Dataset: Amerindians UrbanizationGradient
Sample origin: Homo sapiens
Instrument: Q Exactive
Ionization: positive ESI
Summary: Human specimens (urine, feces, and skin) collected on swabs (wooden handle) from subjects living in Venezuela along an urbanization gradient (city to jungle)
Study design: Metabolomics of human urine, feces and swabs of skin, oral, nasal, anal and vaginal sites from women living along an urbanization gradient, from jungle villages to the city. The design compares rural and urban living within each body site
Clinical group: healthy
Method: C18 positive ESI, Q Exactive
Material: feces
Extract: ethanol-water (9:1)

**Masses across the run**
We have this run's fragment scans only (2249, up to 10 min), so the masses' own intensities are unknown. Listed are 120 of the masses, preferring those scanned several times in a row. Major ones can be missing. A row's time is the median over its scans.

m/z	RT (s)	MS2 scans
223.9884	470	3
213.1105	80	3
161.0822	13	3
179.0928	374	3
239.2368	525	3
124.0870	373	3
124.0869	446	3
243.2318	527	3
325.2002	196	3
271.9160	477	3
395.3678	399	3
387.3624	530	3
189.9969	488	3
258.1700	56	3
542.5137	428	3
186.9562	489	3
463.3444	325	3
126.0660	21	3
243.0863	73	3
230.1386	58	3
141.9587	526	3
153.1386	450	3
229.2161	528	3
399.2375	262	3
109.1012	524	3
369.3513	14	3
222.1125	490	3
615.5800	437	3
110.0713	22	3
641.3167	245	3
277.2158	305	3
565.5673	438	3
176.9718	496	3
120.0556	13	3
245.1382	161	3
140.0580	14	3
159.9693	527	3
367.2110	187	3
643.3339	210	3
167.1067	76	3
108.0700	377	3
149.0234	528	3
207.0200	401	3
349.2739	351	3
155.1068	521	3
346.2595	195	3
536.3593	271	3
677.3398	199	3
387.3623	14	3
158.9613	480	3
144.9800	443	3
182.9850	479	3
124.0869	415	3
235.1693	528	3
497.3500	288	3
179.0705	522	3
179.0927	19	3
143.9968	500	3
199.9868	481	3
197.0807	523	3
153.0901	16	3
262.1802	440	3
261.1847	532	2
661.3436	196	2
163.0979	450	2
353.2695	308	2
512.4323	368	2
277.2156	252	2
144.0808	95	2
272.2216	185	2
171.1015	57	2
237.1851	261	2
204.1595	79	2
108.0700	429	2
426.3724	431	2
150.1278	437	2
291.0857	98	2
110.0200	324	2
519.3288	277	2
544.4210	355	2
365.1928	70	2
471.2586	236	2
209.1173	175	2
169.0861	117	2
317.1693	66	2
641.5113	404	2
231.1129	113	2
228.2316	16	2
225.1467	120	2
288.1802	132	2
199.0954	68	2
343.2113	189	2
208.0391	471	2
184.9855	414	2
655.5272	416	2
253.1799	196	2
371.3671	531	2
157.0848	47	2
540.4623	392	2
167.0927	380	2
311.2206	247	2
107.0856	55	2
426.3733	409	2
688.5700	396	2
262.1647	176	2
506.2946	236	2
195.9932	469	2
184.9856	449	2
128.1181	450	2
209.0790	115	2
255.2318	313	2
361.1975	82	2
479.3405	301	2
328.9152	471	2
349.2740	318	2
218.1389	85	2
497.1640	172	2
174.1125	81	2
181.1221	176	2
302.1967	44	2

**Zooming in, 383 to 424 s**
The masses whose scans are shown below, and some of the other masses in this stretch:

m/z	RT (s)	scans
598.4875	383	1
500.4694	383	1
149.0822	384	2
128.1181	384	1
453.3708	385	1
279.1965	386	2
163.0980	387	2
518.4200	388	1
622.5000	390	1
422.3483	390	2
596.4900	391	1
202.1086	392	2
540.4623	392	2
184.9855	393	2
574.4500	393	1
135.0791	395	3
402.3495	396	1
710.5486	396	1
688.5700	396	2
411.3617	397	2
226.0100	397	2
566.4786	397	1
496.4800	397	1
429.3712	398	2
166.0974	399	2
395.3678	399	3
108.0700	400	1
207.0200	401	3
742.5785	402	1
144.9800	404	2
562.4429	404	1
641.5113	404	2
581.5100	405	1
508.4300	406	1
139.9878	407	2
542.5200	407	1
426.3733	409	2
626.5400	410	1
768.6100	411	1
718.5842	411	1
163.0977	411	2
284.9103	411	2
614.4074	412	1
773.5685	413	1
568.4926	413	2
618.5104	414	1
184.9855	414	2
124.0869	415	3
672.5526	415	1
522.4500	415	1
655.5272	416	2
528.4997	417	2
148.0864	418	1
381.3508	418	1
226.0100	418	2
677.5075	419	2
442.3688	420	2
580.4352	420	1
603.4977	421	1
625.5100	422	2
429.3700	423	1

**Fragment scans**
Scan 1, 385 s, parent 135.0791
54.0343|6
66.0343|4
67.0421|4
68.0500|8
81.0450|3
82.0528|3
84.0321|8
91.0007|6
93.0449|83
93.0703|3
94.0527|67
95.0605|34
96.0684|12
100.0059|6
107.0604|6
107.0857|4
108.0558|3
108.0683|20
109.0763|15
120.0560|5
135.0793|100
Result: Mass differences fit HCN to 108.0683. Low-mass fragments fit 107.0604 C6H7N2+, 95.0605 C5H7N2+, 93.0449 C5H5N2+, 68.0500 C4H6N+, 66.0343 C4H4N+. Formula: undetermined. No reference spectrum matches.

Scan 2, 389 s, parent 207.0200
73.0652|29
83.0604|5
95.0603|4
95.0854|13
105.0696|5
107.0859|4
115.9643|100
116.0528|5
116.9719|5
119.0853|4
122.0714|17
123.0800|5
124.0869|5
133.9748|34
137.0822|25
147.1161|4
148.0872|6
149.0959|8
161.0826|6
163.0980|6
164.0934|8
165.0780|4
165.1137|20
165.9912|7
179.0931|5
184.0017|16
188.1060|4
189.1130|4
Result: Formula: undetermined. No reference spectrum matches.

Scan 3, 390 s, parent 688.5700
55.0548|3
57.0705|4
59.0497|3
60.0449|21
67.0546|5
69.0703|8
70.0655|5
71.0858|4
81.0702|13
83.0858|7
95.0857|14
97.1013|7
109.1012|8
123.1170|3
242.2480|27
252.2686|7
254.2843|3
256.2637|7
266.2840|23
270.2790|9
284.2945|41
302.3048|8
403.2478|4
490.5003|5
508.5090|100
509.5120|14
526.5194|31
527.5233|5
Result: Tentatively the lipid HexCer 33:0;O2 (C39H77NO8, [M+H]+).
Assigned peaks: 57.0705 = C4H9+ | 60.0449 = C2H6NO+ | 67.0546 = C5H7+ | 69.0703 = C5H9+ | 70.0655 = C4H8N+ | 71.0858 = C5H11+ | 81.0702 = C6H9+ | 83.0858 = C6H11+ | 95.0857 = C7H11+ | 97.1013 = C7H13+ | 109.1012 = C8H13+ | 242.2480 = C15H32NO+ | 252.2686 = C17H34N+ | 256.2637 = C16H34NO+ | 266.2840 = C18H36N+ | 270.2790 = C17H36NO+ | 284.2945 = C18H38NO+ | 302.3048 = C18H40NO2+ | 490.5003 = C33H64NO+ (C6H14O7 lost) | 508.5090 = C33H66NO2+ (C6H12O6 lost) | 526.5194 = C33H68NO3+ (C6H10O5 lost)

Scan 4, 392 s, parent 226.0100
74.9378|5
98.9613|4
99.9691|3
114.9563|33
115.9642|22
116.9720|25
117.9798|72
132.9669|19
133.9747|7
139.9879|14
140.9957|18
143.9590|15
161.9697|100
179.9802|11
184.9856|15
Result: Likely inorganic or metal-containing ion.

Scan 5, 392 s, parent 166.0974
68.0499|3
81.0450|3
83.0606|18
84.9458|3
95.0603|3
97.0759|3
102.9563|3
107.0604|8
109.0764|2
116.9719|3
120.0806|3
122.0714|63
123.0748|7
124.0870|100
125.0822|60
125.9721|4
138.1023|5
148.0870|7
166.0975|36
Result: Likely formula C8H11N3O ([M+H]+, ion C8H12N3O+).
Assigned peaks: 83.0606 = C4H7N2+ (C4H5NO lost) | 107.0604 = C6H7N2+ (C2H5NO lost) | 122.0714 = C6H8N3+ (C2H4O lost) | 124.0870 = C6H10N3+ (C2H2O lost) | 138.1023 = C7H12N3+ (CO lost) | 148.0870 = C8H10N3+ (H2O lost) | 166.0975 = precursor
Possible structures for C8H11N3O [M+H]+ (probability): N-[(2-methylpyrimidin-4-yl)methyl]acetamide, CC(=O)NCc1ccnc(C)n1, p=5% | CC(=O)Cc1cnc(C)nc1N (in silico), p=5% | Cc1ncc(CCC=O)c(N)n1 (in silico), p=3% | none of these, p=87%

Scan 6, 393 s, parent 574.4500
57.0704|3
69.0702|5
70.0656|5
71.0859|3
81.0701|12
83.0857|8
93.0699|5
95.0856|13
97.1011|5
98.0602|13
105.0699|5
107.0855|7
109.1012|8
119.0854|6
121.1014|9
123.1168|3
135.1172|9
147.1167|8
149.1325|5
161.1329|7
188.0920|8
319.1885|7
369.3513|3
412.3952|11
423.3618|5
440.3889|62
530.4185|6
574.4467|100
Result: Tentative formulas, best first: C32H64NO5S+ 0.84. Under C32H64NO5S+: assigned ions: 440.3889 C30H50NO+, 423.3618 C30H47O+, 412.3952 C29H50N+, 188.0920 C8H14NO4+, 161.1329 C12H17+, 149.1325 C11H17+, 147.1167 C11H15+, 135.1172 C10H15+, 123.1168 C9H15+, 119.0854 C9H11+, 109.1012 C8H13+, 107.0855 C8H11+, 105.0699 C8H9+, 97.1011 C7H13+, 95.0856 C7H11+, 93.0699 C7H9+, 83.0857 C6H11+, 81.0701 C6H9+, 71.0859 C5H11+, 69.0702 C5H9+, 57.0704 C4H9+. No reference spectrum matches.

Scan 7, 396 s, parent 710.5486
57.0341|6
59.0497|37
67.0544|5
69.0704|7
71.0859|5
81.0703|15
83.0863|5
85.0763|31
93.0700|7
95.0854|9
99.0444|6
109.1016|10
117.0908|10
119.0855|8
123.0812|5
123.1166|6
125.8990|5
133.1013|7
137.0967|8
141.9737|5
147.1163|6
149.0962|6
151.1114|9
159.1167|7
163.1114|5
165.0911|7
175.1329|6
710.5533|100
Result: Low-mass fragments fit 159.1167 C12H15+, 147.1163 C11H15+, 137.0967 C9H13O+, 123.1166 C9H15+, 123.0812 C8H11O+, 119.0855 C9H11+, 109.1016 C8H13+, 99.0444 C5H7O2+, 95.0854 C7H11+, 93.0700 C7H9+, 85.0763 C4H9N2+, 83.0863 C6H11+, 81.0703 C6H9+, 71.0859 C5H11+, 69.0704 C5H9+, 67.0544 C5H7+, 59.0497 C3H7O+, 57.0341 C3H5O+. Formula: undetermined. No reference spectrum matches.

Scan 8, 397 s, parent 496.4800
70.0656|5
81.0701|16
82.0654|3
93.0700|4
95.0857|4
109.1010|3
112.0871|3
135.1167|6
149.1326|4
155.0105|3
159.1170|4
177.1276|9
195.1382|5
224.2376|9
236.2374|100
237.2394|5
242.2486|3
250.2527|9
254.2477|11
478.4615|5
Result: Low-mass fragments fit 135.1167 C10H15+, 81.0701 C6H9+. Formula: undetermined. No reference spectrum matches.

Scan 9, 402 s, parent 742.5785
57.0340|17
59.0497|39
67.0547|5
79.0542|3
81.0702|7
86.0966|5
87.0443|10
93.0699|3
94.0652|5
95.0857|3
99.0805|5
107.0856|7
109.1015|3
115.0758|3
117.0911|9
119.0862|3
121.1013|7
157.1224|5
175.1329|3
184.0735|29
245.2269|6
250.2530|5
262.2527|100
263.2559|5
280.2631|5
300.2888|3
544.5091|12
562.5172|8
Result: Likely the lipid HexCer 36:2;O3 (C42H79NO9, [M+H]+).
Assigned peaks: 57.0340 = C3H5O+ | 59.0497 = C3H7O+ | 67.0547 = C5H7+ | 81.0702 = C6H9+ | 86.0966 = C5H12N+ | 87.0443 = C4H7O2+ | 94.0652 = C6H8N+ | 99.0805 = C6H11O+ | 107.0856 = C8H11+ | 117.0911 = C6H13O2+ | 157.1224 = C9H17O2+ | 245.2269 = C18H29+ | 250.2530 = C17H32N+ | 262.2527 = C18H32N+ | 280.2631 = C18H34NO+ | 544.5091 = C36H66NO2+ (C6H14O7 lost) | 562.5172 = C36H68NO3+ (C6H12O6 lost)

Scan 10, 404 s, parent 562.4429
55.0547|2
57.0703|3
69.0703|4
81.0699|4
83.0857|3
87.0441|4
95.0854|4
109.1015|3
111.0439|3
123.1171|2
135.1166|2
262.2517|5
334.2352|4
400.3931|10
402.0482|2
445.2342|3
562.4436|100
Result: Ion formula probably C32H61NNaO5+. This ion alone may not settle the call.
Assigned peaks: 55.0547 = C4H7+ | 57.0703 = C4H9+ | 69.0703 = C5H9+ | 81.0699 = C6H9+ | 83.0857 = C6H11+ | 87.0441 = C4H7O2+ | 95.0854 = C7H11+ | 109.1015 = C8H13+ | 111.0439 = C6H7O2+ | 123.1171 = C9H15+ | 135.1166 = C10H15+ | 262.2517 = C16H33NNa+ | 334.2352 = C18H33NNaO3+ | 562.4436 = precursor

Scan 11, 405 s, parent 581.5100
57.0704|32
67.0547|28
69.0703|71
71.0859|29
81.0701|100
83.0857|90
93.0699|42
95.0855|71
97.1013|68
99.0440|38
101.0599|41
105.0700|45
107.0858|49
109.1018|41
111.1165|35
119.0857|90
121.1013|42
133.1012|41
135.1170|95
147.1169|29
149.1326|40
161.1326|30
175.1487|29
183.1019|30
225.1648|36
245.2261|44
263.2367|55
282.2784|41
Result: Ion formula probably C36H69O5+.
Assigned peaks: 57.0704 = C4H9+ | 67.0547 = C5H7+ | 69.0703 = C5H9+ | 71.0859 = C5H11+ | 81.0701 = C6H9+ | 83.0857 = C6H11+ | 93.0699 = C7H9+ | 95.0855 = C7H11+ | 97.1013 = C7H13+ | 99.0440 = C5H7O2+ | 101.0599 = C5H9O2+ | 105.0700 = C8H9+ | 107.0858 = C8H11+ | 109.1018 = C8H13+ | 111.1165 = C8H15+ | 119.0857 = C9H11+ | 135.1170 = C10H15+ | 147.1169 = C11H15+ | 149.1326 = C11H17+ | 161.1326 = C12H17+ | 175.1487 = C13H19+ | 183.1019 = C10H15O3+ | 225.1648 = C17H21+ | 245.2261 = C18H29+ | 263.2367 = C18H31O+

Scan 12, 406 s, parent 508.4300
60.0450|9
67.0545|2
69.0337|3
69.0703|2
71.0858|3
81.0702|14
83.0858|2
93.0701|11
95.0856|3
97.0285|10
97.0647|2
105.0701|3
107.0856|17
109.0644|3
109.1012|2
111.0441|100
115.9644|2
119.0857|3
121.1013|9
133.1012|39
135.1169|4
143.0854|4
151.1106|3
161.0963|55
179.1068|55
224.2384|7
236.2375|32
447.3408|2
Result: Low-mass fragments fit 107.0856 C8H11+, 97.0285 C5H5O2+, 93.0701 C7H9+, 81.0702 C6H9+, 60.0450 C2H6NO+. Formula: undetermined. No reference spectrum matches.

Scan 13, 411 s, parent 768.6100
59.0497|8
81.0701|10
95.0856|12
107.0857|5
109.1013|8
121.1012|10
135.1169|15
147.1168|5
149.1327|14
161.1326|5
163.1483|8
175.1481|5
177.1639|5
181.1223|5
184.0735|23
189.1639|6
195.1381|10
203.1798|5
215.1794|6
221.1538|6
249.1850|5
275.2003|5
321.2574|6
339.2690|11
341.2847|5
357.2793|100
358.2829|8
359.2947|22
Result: Tentatively CC(CCC(=O)O)C1CCC2C3CCC4CC(OC(=O)CCC(C)C5CCC6C7C(O)CC8CC(O)CCC8(C)C7CCC56C)CCC4(C)C3CCC12C or a related isomer (C48H78O6, [M+NH4]+). Class: Steroids and steroid derivatives.
Assigned peaks: 59.0497 = C3H7O+ | 81.0701 = C6H9+ | 95.0856 = C7H11+ | 107.0857 = C8H11+ | 109.1013 = C8H13+ | 135.1169 = C10H15+ | 147.1168 = C11H15+ | 149.1327 = C11H17+ | 161.1326 = C12H17+ | 163.1483 = C12H19+ | 175.1481 = C13H19+ | 177.1639 = C13H21+ | 181.1223 = C11H17O2+ | 189.1639 = C14H21+ | 195.1381 = C12H19O2+ | 203.1798 = C15H23+ | 215.1794 = C16H23+ | 221.1538 = C14H21O2+ | 249.1850 = C16H25O2+ | 275.2003 = C18H27O2+ | 321.2574 = C24H33+ | 339.2690 = C24H35O+ | 341.2847 = C24H37O+ | 357.2793 = C24H37O2+ | 359.2947 = C24H39O2+
Possible structures for C48H78O6 [M+NH4]+ (probability): CC(CCC(=O)O)C1CCC2C3CCC4CC(OC(=O)CCC(C)C5CCC6C7C(O)CC8CC(O)CCC8(C)C7CCC56C)CCC4(C)C3CCC12C, p=6% | CC(CCC(=O)O)C1CCC2C3CCC4CC(OC(=O)CCC(C)C5CCC6C7CC(O)C8CC(O)CCC8(C)C7CCC56C)CCC4(C)C3CCC12C, p=5% | CC(CCC(=O)OC1CCC2(C)C(C1)CC(O)C1C2CCC2(C)C(C(C)CCC(=O)O)CCC12)C1CCC2C3C(O)CC4CCCCC4(C)C3CCC12C, p=4% | none of these, p=85%

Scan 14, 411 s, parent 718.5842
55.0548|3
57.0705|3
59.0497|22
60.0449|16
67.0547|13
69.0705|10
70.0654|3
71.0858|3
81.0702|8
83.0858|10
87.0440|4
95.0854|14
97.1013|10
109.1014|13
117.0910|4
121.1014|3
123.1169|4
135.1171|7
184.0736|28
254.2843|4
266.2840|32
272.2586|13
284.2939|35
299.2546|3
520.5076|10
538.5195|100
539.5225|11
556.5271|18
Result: Tentatively the lipid HexCer 34:0;O3 (C40H79NO9, [M+H]+).
Assigned peaks: 59.0497 = C3H7O+ | 60.0449 = C2H6NO+ | 67.0547 = C5H7+ | 69.0705 = C5H9+ | 81.0702 = C6H9+ | 83.0858 = C6H11+ | 95.0854 = C7H11+ | 97.1013 = C7H13+ | 109.1014 = C8H13+ | 117.0910 = C6H13O2+ | 123.1169 = C9H15+ | 135.1171 = C10H15+ | 254.2843 = C17H36N+ | 266.2840 = C18H36N+ | 272.2586 = C16H34NO2+ | 284.2939 = C18H38NO+ | 520.5076 = C34H66NO2+ (C6H14O7 lost) | 538.5195 = C34H68NO3+ (C6H12O6 lost)

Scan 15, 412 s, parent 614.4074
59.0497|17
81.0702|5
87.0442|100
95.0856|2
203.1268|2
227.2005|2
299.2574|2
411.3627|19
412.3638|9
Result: Low-mass fragments fit 87.0442 C4H7O2+, 59.0497 C3H7O+. Formula: undetermined. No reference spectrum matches.

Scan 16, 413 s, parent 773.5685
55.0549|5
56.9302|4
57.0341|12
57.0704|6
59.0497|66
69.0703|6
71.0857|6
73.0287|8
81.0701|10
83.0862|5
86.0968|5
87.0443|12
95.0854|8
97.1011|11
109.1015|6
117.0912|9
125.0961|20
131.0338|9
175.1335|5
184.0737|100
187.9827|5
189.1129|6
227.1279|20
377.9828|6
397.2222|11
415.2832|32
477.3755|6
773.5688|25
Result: Low-mass fragments fit 117.0912 C6H13O2+, 109.1015 C8H13+, 97.1011 C7H13+, 95.0854 C7H11+, 87.0443 C4H7O2+, 81.0701 C6H9+, 73.0287 C3H5O2+, 71.0857 C5H11+, 69.0703 C5H9+, 59.0497 C3H7O+, 57.0704 C4H9+, 57.0341 C3H5O+. Formula: undetermined. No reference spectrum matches.

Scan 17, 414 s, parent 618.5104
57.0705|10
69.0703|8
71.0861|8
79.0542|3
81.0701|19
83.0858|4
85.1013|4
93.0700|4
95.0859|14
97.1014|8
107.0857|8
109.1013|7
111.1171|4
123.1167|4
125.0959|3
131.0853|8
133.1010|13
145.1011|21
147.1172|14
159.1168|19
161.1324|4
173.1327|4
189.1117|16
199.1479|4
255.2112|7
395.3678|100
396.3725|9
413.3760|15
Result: Likely formula C38H64O5 ([M+NH4]+, ion C38H68NO5+).
Assigned peaks: 57.0705 = C4H9+ | 69.0703 = C5H9+ | 71.0861 = C5H11+ | 81.0701 = C6H9+ | 85.1013 = C6H13+ | 95.0859 = C7H11+ | 97.1014 = C7H13+ | 107.0857 = C8H11+ | 109.1013 = C8H13+ | 131.0853 = C10H11+ | 145.1011 = C11H13+ | 147.1172 = C11H15+ | 159.1168 = C12H15+ | 173.1327 = C13H17+ | 189.1117 = C9H17O4+ | 199.1479 = C15H19+ | 255.2112 = C19H27+ | 395.3678 = C29H47+ | 413.3760 = C29H49O+

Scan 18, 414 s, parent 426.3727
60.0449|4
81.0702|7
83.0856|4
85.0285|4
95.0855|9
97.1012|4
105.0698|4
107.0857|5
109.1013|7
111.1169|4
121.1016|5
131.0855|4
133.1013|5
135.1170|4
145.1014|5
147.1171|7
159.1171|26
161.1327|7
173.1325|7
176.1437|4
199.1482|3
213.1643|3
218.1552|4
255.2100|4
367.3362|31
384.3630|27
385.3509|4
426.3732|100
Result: Ion formula probably C29H48NO+. Class: Steroids and steroid derivatives.
Assigned peaks: 60.0449 = C2H6NO+ | 81.0702 = C6H9+ | 83.0856 = C6H11+ | 95.0855 = C7H11+ | 97.1012 = C7H13+ | 105.0698 = C8H9+ | 107.0857 = C8H11+ | 109.1013 = C8H13+ | 111.1169 = C8H15+ | 131.0855 = C10H11+ | 135.1170 = C10H15+ | 145.1014 = C11H13+ | 147.1171 = C11H15+ | 159.1171 = C12H15+ | 161.1327 = C12H17+ | 173.1325 = C13H17+ | 176.1437 = C12H18N+ | 199.1482 = C15H19+ | 213.1643 = C16H21+ | 218.1552 = C14H20NO+ | 255.2100 = C19H27+ (C10H21NO lost) | 367.3362 = C27H43+ (C2H5NO lost) | 384.3630 = C27H46N+ (C2H2O lost) | 426.3732 = precursor
Possible structures (probability): CC(=O)NC1CCC2(C)C(=CC=C3C2CCC2(C)C3CCC2C(C)CCCC(C)C)C1 as [M+H]+, p=7% | CC(=O)NC1CC2C3CCC(C(C)CCCC(C)C)C3(C)CCC2C2(C)CCC(O)CC12O as [M+H-2H2O]+, p=4% | none of these, p=89%

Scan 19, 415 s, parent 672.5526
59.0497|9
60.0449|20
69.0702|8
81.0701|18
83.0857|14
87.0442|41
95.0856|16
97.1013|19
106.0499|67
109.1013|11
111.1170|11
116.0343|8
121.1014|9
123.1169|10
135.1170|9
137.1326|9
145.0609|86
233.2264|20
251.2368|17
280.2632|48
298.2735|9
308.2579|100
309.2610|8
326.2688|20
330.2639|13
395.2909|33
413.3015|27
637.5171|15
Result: Tentatively CC(C)CCCCCCCCCCCC(=O)OC(CCCCCCCCCCCC(C)C)CC(=O)NCC(=O)NC(CO)C(=O)O or a related isomer (C37H70N2O7, [M+NH4]+). Class: Carboxylic acids and derivatives.
Assigned peaks: 59.0497 = C3H7O+ | 60.0449 = C2H6NO+ | 69.0702 = C5H9+ | 81.0701 = C6H9+ | 83.0857 = C6H11+ | 87.0442 = C4H7O2+ | 95.0856 = C7H11+ | 97.1013 = C7H13+ | 106.0499 = C3H8NO3+ | 109.1013 = C8H13+ | 111.1170 = C8H15+ | 116.0343 = C4H6NO3+ | 123.1169 = C9H15+ | 135.1170 = C10H15+ | 137.1326 = C10H17+ | 145.0609 = C5H9N2O3+ | 233.2264 = C17H29+ | 251.2368 = C17H31O+ | 280.2632 = C18H34NO+ | 298.2735 = C18H36NO2+ | 308.2579 = C19H34NO2+ | 326.2688 = C19H36NO3+ | 330.2639 = C18H36NO4+ | 413.3015 = C22H41N2O5+ | 637.5171 = C37H69N2O6+ (H2O + NH3 lost)
Possible structures for C37H70N2O7 [M+NH4]+ (probability): CC(C)CCCCCCCCCCCC(=O)OC(CCCCCCCCCCCC(C)C)CC(=O)NCC(=O)NC(CO)C(=O)O, p=20% | none of these, p=80%

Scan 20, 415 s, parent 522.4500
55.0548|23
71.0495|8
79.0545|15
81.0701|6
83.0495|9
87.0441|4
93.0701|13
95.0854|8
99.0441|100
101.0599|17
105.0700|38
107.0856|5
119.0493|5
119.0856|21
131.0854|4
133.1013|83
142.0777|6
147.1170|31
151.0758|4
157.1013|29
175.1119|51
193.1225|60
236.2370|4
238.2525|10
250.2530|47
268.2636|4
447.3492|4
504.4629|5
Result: Tentative formulas, best first: C32H60NO4+ 0.68. Under C32H60NO4+: fragments: 268.2636 C17H34NO+, 250.2530 C17H32N+, 238.2525 C16H32N+, 193.1225 C12H17O2+, 175.1119 C12H15O+, 157.1013 C12H13+, 147.1170 C11H15+, 131.0854 C10H11+, 119.0856 C9H11+, 119.0493 C8H7O+, 107.0856 C8H11+, 105.0700 C8H9+, 101.0599 C5H9O2+, 99.0441 C5H7O2+, 95.0854 C7H11+, 93.0701 C7H9+, 83.0495 C5H7O+, 81.0701 C6H9+, 79.0545 C6H7+, 71.0495 C4H7O+, 55.0548 C4H7+. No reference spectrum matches.

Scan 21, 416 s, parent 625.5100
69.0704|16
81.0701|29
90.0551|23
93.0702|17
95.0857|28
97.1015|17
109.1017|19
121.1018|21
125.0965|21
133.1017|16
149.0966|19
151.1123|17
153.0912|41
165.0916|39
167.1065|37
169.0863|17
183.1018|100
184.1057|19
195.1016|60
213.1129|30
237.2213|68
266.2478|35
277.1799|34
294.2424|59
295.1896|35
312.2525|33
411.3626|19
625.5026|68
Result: Low-mass fragments fit 151.1123 C10H15O+, 149.0966 C10H13O+, 125.0965 C8H13O+, 109.1017 C8H13+, 97.1015 C7H13+, 95.0857 C7H11+, 93.0702 C7H9+, 90.0551 C3H8NO2+, 81.0701 C6H9+, 69.0704 C5H9+. Formula: undetermined. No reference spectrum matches.

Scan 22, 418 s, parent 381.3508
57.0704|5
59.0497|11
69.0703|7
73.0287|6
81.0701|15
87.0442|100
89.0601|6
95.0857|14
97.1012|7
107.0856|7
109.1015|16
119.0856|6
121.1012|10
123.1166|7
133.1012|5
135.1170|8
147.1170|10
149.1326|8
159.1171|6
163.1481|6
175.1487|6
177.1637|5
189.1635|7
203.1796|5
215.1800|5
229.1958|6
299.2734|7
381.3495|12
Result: Low-mass fragments fit 163.1481 C12H19+, 159.1171 C12H15+, 149.1326 C11H17+, 147.1170 C11H15+, 135.1170 C10H15+, 123.1166 C9H15+, 119.0856 C9H11+, 109.1015 C8H13+, 107.0856 C8H11+, 97.1012 C7H13+, 95.0857 C7H11+, 89.0601 C4H9O2+, 87.0442 C4H7O2+, 81.0701 C6H9+, 73.0287 C3H5O2+, 69.0703 C5H9+, 59.0497 C3H7O+, 57.0704 C4H9+. Formula: undetermined. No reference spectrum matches.

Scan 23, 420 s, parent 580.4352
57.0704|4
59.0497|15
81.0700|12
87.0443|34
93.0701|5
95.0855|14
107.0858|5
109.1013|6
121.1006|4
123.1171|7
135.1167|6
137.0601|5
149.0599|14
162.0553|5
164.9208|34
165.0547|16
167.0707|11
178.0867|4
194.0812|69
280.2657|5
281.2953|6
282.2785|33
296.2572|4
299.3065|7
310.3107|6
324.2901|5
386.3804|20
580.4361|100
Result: Low-mass fragments fit 135.1167 C10H15+, 123.1171 C9H15+, 109.1013 C8H13+, 107.0858 C8H11+, 95.0855 C7H11+, 93.0701 C7H9+, 87.0443 C4H7O2+, 81.0700 C6H9+, 59.0497 C3H7O+, 57.0704 C4H9+. Formula: undetermined. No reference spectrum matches.

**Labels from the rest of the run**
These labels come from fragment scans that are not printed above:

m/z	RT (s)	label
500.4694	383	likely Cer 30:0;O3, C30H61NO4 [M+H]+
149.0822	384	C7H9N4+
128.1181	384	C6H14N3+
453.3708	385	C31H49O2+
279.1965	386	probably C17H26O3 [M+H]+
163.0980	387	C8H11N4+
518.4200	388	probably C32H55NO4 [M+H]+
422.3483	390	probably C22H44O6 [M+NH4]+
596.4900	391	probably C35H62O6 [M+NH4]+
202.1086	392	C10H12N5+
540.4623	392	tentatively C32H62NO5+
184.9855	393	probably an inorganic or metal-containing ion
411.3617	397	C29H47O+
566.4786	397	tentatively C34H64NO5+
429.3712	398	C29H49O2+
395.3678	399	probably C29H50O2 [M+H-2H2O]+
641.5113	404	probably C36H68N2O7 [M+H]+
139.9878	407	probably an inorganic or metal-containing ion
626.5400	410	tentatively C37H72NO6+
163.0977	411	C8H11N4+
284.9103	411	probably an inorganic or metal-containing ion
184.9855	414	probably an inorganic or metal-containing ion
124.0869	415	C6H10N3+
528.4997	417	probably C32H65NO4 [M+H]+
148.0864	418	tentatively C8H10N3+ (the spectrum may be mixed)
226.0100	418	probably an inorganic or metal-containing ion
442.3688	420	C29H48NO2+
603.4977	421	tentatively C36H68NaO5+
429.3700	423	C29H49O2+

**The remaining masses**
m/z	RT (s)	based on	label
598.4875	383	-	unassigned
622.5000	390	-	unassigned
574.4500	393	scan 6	unassigned
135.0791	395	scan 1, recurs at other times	unassigned (perhaps background, or a peak's tail)
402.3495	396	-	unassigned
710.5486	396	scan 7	unassigned
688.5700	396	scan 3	tentatively HexCer 33:0;O2, C39H77NO8 [M+H]+
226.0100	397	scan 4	probably an inorganic or metal-containing ion
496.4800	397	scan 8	unassigned
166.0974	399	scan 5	probably C8H11N3O [M+H]+
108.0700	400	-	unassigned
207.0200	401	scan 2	unassigned
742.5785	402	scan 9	likely HexCer 36:2;O3, C42H79NO9 [M+H]+
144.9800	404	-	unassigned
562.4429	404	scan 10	tentatively C32H61NNaO5+
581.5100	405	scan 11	tentatively C36H69O5+
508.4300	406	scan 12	unassigned
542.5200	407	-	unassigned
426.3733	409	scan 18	tentatively C29H48NO+
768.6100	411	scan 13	tentatively CC(CCC(=O)O)C1CCC2C3CCC4CC(OC(=O)CCC(C)C5CCC6C7C(O)CC8CC(O)CCC8(C)C7CCC56C)CCC4(C)C3CCC12C or an isomer, C48H78O6 [M+NH4]+
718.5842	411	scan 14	tentatively HexCer 34:0;O3, C40H79NO9 [M+H]+
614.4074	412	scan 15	unassigned
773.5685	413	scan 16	unassigned
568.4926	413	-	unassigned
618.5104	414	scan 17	probably C38H64O5 [M+NH4]+
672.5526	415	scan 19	tentatively CC(C)CCCCCCCCCCCC(=O)OC(CCCCCCCCCCCC(C)C)CC(=O)NCC(=O)NC(CO)C(=O)O or an isomer, C37H70N2O7 [M+NH4]+
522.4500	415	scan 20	unassigned
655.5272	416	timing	probably [M+H]+ of the molecule that gives 672.5526 (C37H70N2O7)
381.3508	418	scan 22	unassigned
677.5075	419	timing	probably [M+Na]+ of the molecule that gives 672.5526 (C37H70N2O7)
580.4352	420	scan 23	unassigned
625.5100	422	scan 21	unassigned

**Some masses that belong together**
- At 415 s, 3 masses probably come from one molecule, tentatively CC(C)CCCCCCCCCCCC(=O)OC(CCCCCCCCCCCC(C)C)CC(=O)NCC(=O)NC(CO)C(=O)O or an isomer (C37H70N2O7): 672.5526 [M+NH4]+, 655.5272 [M+H]+ and 677.5075 [M+Na]+.